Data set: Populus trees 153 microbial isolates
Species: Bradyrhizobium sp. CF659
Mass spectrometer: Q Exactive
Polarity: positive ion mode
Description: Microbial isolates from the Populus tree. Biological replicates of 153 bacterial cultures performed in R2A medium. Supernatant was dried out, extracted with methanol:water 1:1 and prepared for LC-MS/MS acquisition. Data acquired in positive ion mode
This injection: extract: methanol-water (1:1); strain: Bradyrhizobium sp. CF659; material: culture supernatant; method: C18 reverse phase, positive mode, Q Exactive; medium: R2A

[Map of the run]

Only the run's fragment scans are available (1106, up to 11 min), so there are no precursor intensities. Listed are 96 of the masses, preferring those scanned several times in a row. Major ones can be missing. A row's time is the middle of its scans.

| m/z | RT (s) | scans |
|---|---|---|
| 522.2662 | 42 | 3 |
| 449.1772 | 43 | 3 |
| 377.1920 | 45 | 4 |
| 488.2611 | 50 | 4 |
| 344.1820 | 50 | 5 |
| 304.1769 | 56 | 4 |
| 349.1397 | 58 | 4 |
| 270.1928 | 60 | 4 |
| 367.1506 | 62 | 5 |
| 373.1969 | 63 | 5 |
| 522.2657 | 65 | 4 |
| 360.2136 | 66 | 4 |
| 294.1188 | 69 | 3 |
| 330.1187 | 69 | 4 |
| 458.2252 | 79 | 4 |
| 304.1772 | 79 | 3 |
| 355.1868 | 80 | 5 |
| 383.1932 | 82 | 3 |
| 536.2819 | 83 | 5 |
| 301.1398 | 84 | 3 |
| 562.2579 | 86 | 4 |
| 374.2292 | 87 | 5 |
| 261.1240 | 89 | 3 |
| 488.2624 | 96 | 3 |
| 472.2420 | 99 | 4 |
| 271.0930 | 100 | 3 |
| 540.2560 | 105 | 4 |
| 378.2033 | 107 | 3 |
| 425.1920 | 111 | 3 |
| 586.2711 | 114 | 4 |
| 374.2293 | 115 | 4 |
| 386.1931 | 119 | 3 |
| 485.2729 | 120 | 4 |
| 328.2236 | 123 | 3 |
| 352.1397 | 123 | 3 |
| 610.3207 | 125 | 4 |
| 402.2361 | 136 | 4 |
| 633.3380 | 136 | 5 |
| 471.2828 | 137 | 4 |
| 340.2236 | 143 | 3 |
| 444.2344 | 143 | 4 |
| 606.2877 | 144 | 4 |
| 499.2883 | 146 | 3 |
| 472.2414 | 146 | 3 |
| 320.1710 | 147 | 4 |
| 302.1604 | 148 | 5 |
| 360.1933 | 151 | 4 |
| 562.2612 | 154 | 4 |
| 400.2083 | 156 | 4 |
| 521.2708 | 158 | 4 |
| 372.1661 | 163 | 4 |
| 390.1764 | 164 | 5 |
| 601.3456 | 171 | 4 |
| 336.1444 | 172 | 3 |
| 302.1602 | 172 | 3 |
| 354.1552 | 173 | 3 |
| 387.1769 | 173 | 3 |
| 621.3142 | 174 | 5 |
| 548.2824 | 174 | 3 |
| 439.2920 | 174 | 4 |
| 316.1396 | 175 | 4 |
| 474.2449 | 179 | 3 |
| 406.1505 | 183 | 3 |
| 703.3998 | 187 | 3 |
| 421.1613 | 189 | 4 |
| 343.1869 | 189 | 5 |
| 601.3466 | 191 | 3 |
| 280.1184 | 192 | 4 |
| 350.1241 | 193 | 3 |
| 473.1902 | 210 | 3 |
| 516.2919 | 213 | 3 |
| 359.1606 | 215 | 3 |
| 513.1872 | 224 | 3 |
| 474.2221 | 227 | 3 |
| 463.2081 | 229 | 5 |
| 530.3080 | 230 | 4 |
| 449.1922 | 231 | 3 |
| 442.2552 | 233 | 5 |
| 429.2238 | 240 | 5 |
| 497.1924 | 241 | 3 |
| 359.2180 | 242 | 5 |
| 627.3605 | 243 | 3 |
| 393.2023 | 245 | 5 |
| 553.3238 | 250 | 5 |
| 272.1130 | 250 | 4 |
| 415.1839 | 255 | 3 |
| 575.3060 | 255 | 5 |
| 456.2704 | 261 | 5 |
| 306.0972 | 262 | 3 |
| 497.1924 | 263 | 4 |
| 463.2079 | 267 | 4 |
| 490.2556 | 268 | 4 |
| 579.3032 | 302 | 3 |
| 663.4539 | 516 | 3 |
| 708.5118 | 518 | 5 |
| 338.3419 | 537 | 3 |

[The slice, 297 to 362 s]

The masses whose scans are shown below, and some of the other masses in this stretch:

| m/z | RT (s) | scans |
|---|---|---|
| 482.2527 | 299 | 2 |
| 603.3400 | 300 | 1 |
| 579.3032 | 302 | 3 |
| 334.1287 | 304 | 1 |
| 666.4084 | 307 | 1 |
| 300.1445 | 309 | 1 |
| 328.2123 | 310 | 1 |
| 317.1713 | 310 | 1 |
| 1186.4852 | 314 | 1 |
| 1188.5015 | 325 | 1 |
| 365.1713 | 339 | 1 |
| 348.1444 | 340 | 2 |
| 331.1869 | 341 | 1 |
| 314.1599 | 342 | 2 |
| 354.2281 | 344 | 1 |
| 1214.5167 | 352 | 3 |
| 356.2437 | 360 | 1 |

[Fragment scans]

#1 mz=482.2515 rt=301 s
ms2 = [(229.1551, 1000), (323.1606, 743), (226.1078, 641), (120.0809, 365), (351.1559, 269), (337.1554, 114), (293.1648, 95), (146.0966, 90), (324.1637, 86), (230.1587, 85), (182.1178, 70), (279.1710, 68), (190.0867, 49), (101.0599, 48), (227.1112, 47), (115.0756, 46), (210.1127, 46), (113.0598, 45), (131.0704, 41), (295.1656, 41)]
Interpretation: Best ion formula, uncertain: C28H36NO6+. A better scan would help confirm this. Some main peaks are unassigned, so the spectrum may be mixed.

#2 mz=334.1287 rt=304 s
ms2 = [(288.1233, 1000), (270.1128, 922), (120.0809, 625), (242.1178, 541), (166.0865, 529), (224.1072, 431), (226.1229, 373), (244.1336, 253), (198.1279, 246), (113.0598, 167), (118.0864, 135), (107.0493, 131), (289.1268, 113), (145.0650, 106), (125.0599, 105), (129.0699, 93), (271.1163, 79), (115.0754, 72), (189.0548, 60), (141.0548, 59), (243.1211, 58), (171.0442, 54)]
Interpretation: Likely formula C17H19NO6 ([M+H]+, ion C17H20NO6+). Confidence 0.99.
Assigned peaks:
- 288.1233 = C16H18NO4+
- 270.1128 = C16H16NO3+
- 244.1336 = C15H18NO2+
- 242.1178 = C15H16NO2+
- 226.1229 = C15H16NO+
- 224.1072 = C15H14NO+
- 198.1279 = C14H16N+
- 189.0548 = C11H9O3+
- 171.0442 = C11H7O2+
- 166.0865 = C9H12NO2+
- 145.0650 = C10H9O+
- 141.0548 = C7H9O3+
- 129.0699 = C10H9+
- 125.0599 = C7H9O2+
- 120.0809 = C8H10N+
- 118.0864 = C5H12NO2+
- 115.0754 = C6H11O2+
- 113.0598 = C6H9O2+
- 107.0493 = C7H7O+

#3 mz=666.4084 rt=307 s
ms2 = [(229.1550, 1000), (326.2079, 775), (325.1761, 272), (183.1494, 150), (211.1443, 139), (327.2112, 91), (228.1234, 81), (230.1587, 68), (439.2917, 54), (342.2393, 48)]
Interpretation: Formula: undetermined. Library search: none.

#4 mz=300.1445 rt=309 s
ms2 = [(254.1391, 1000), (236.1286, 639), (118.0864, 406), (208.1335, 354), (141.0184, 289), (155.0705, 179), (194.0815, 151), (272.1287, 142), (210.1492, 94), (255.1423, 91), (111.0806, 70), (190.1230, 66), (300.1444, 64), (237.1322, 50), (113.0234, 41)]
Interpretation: Ion formula C14H22NO6+; adduct and structure open. Confidence 1.00.
Assigned peaks:
- 300.1444 = precursor
- 254.1391 = C13H20NO4+
- 236.1286 = C13H18NO3+
- 210.1492 = C12H20NO2+
- 208.1335 = C12H18NO2+
- 194.0815 = C10H12NO3+
- 190.1230 = C12H16NO+
- 155.0705 = C8H11O3+
- 141.0184 = C6H5O4+
- 118.0864 = C5H12NO2+
- 113.0234 = C5H5O3+
- 111.0806 = C7H11O+

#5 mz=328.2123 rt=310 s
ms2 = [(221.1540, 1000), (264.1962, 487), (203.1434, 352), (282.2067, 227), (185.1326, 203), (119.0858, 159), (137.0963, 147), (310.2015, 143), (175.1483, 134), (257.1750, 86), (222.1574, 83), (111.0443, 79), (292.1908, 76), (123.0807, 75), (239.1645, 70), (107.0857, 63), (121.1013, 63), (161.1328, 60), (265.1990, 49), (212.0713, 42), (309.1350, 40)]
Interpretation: Ion formula C17H30NO5+; adduct and structure open. Confidence 1.00.
Assigned peaks:
- 310.2015 = C17H28NO4+
- 292.1908 = C17H26NO3+
- 282.2067 = C16H28NO3+
- 264.1962 = C16H26NO2+
- 257.1750 = C14H25O4+
- 239.1645 = C14H23O3+
- 221.1540 = C14H21O2+
- 203.1434 = C14H19O+
- 185.1326 = C14H17+
- 175.1483 = C13H19+
- 161.1328 = C12H17+
- 137.0963 = C9H13O+
- 123.0807 = C8H11O+
- 121.1013 = C9H13+
- 119.0858 = C9H11+
- 111.0443 = C6H7O2+
- 107.0857 = C8H11+

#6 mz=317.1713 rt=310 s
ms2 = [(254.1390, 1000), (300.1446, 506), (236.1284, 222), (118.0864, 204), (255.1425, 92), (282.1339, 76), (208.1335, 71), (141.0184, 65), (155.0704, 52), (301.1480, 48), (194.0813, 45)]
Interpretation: Likely formula C14H21NO6 ([M+NH4]+, ion C14H25N2O6+). Confidence 0.99.
Assigned peaks:
- 300.1446 = C14H22NO6+
- 282.1339 = C14H20NO5+
- 254.1390 = C13H20NO4+
- 236.1284 = C13H18NO3+
- 208.1335 = C12H18NO2+
- 155.0704 = C8H11O3+
- 141.0184 = C6H5O4+
- 118.0864 = C5H12NO2+

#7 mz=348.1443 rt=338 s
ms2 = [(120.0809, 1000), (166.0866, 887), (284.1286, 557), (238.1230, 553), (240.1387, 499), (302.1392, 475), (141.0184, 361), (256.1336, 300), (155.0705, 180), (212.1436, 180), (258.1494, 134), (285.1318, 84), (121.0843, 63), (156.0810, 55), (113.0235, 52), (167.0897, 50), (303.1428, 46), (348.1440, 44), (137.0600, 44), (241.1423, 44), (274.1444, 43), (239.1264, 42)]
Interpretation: Ion formula C18H22NO6+; adduct and structure open. Confidence 1.00. Class: Carboxylic acids and derivatives.
Assigned peaks:
- 348.1440 = precursor
- 302.1392 = C17H20NO4+
- 284.1286 = C17H18NO3+
- 274.1444 = C16H20NO3+
- 258.1494 = C16H20NO2+
- 256.1336 = C16H18NO2+
- 240.1387 = C16H18NO+
- 238.1230 = C16H16NO+
- 212.1436 = C15H18N+
- 166.0866 = C9H12NO2+
- 156.0810 = C11H10N+
- 155.0705 = C8H11O3+
- 141.0184 = C6H5O4+
- 137.0600 = C8H9O2+
- 120.0809 = C8H10N+
- 113.0235 = C5H5O3+

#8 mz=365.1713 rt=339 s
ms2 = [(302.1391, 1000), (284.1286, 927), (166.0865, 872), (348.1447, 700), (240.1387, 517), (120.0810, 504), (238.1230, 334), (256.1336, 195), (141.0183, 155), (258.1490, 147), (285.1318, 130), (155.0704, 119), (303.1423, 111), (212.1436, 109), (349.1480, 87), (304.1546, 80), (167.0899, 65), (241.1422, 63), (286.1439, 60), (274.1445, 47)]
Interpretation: Ion formula C18H25N2O6+; adduct and structure open. Confidence 0.98.
Assigned peaks:
- 348.1447 = C18H22NO6+
- 304.1546 = C17H22NO4+
- 302.1391 = C17H20NO4+
- 286.1439 = C17H20NO3+
- 284.1286 = C17H18NO3+
- 274.1445 = C16H20NO3+
- 258.1490 = C16H20NO2+
- 256.1336 = C16H18NO2+
- 240.1387 = C16H18NO+
- 238.1230 = C16H16NO+
- 212.1436 = C15H18N+
- 166.0865 = C9H12NO2+
- 155.0704 = C8H11O3+
- 141.0183 = C6H5O4+
- 120.0810 = C8H10N+

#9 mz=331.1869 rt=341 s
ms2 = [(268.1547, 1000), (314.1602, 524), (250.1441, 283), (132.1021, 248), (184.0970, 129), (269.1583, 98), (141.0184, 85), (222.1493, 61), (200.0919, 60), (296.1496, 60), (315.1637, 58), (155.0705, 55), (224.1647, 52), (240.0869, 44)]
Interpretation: Ion formula C15H27N2O6+; adduct and structure open. Confidence 1.00. Class: Carboxylic acids and derivatives.
Assigned peaks:
- 314.1602 = C15H24NO6+
- 296.1496 = C15H22NO5+
- 268.1547 = C14H22NO4+
- 250.1441 = C14H20NO3+
- 224.1647 = C13H22NO2+
- 222.1493 = C13H20NO2+
- 200.0919 = C9H14NO4+
- 184.0970 = C9H14NO3+
- 155.0705 = C8H11O3+
- 141.0184 = C6H5O4+
- 132.1021 = C6H14NO2+

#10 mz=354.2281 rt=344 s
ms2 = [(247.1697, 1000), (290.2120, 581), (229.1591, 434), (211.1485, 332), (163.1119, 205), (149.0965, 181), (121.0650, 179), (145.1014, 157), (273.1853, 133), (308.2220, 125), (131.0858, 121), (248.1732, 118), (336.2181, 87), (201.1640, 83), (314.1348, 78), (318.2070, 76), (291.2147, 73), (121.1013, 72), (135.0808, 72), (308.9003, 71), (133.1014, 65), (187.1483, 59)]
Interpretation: Ion formula C19H32NO5+; adduct and structure open. Confidence 1.00.
Assigned peaks:
- 336.2181 = C19H30NO4+
- 318.2070 = C19H28NO3+
- 308.2220 = C18H30NO3+
- 290.2120 = C18H28NO2+
- 273.1853 = C18H25O2+
- 247.1697 = C16H23O2+
- 229.1591 = C16H21O+
- 211.1485 = C16H19+
- 201.1640 = C15H21+
- 187.1483 = C14H19+
- 163.1119 = C11H15O+
- 149.0965 = C10H13O+
- 145.1014 = C11H13+
- 135.0808 = C9H11O+
- 133.1014 = C10H13+
- 131.0858 = C10H11+
- 121.1013 = C9H13+
- 121.0650 = C8H9O+

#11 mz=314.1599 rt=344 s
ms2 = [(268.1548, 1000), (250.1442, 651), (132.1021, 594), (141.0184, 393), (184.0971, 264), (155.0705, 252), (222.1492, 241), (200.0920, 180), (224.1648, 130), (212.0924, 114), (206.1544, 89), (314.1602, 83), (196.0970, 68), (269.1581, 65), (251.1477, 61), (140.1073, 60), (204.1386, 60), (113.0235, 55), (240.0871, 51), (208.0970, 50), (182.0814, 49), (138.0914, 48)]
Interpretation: Ion formula C15H24NO6+; adduct and structure open. Confidence 1.00.
Assigned peaks:
- 314.1602 = precursor
- 268.1548 = C14H22NO4+
- 250.1442 = C14H20NO3+
- 240.0871 = C11H14NO5+
- 224.1648 = C13H22NO2+
- 222.1492 = C13H20NO2+
- 212.0924 = C10H14NO4+
- 208.0970 = C11H14NO3+
- 206.1544 = C13H20NO+
- 204.1386 = C13H18NO+
- 200.0920 = C9H14NO4+
- 196.0970 = C10H14NO3+
- 184.0971 = C9H14NO3+
- 182.0814 = C9H12NO3+
- 155.0705 = C8H11O3+
- 141.0184 = C6H5O4+
- 140.1073 = C8H14NO+
- 138.0914 = C8H12NO+
- 132.1021 = C6H14NO2+
- 113.0235 = C5H5O3+

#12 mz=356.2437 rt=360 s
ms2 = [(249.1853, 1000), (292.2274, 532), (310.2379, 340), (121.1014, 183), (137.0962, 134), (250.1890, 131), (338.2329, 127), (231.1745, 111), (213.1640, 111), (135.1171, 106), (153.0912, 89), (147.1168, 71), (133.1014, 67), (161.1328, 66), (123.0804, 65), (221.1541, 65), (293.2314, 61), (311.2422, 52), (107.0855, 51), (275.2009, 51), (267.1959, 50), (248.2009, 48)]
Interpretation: Likely formula C19H33NO5 ([M+H]+, ion C19H34NO5+). Confidence 0.97.
Assigned peaks:
- 338.2329 = C19H32NO4+
- 310.2379 = C18H32NO3+
- 292.2274 = C18H30NO2+
- 275.2009 = C18H27O2+
- 267.1959 = C16H27O3+
- 249.1853 = C16H25O2+
- 248.2009 = C16H26NO+
- 231.1745 = C16H23O+
- 221.1541 = C14H21O2+
- 213.1640 = C16H21+
- 161.1328 = C12H17+
- 153.0912 = C9H13O2+
- 147.1168 = C11H15+
- 137.0962 = C9H13O+
- 135.1171 = C10H15+
- 133.1014 = C10H13+
- 123.0804 = C8H11O+
- 121.1014 = C9H13+
- 107.0855 = C8H11+

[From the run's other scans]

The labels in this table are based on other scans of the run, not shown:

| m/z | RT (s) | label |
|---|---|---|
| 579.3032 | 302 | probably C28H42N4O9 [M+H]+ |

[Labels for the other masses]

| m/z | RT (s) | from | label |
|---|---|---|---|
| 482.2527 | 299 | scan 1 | tentatively C28H36NO6+ (the spectrum may be mixed) |
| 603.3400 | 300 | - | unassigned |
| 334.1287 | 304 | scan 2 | probably C17H19NO6 [M+H]+ |
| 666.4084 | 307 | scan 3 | unassigned |
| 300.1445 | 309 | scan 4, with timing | probably [M+H]+ of the molecule that gives 317.1713 (C14H21NO6) |
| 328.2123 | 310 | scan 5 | C17H30NO5+ |
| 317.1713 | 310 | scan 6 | probably C14H21NO6 [M+NH4]+ |
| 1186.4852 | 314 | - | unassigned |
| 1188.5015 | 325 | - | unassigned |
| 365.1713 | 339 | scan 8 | C18H25N2O6+ |
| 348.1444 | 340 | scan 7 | C18H22NO6+ |
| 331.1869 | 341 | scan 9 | C15H27N2O6+ |
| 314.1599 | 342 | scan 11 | C15H24NO6+ |
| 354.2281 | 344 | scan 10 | C19H32NO5+ |
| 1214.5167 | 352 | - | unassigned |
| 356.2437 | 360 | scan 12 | probably C19H33NO5 [M+H]+ |

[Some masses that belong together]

- At 310 s, 2 masses probably come from one molecule, C14H21NO6: 317.1713 [M+NH4]+ and 300.1445 [M+H]+.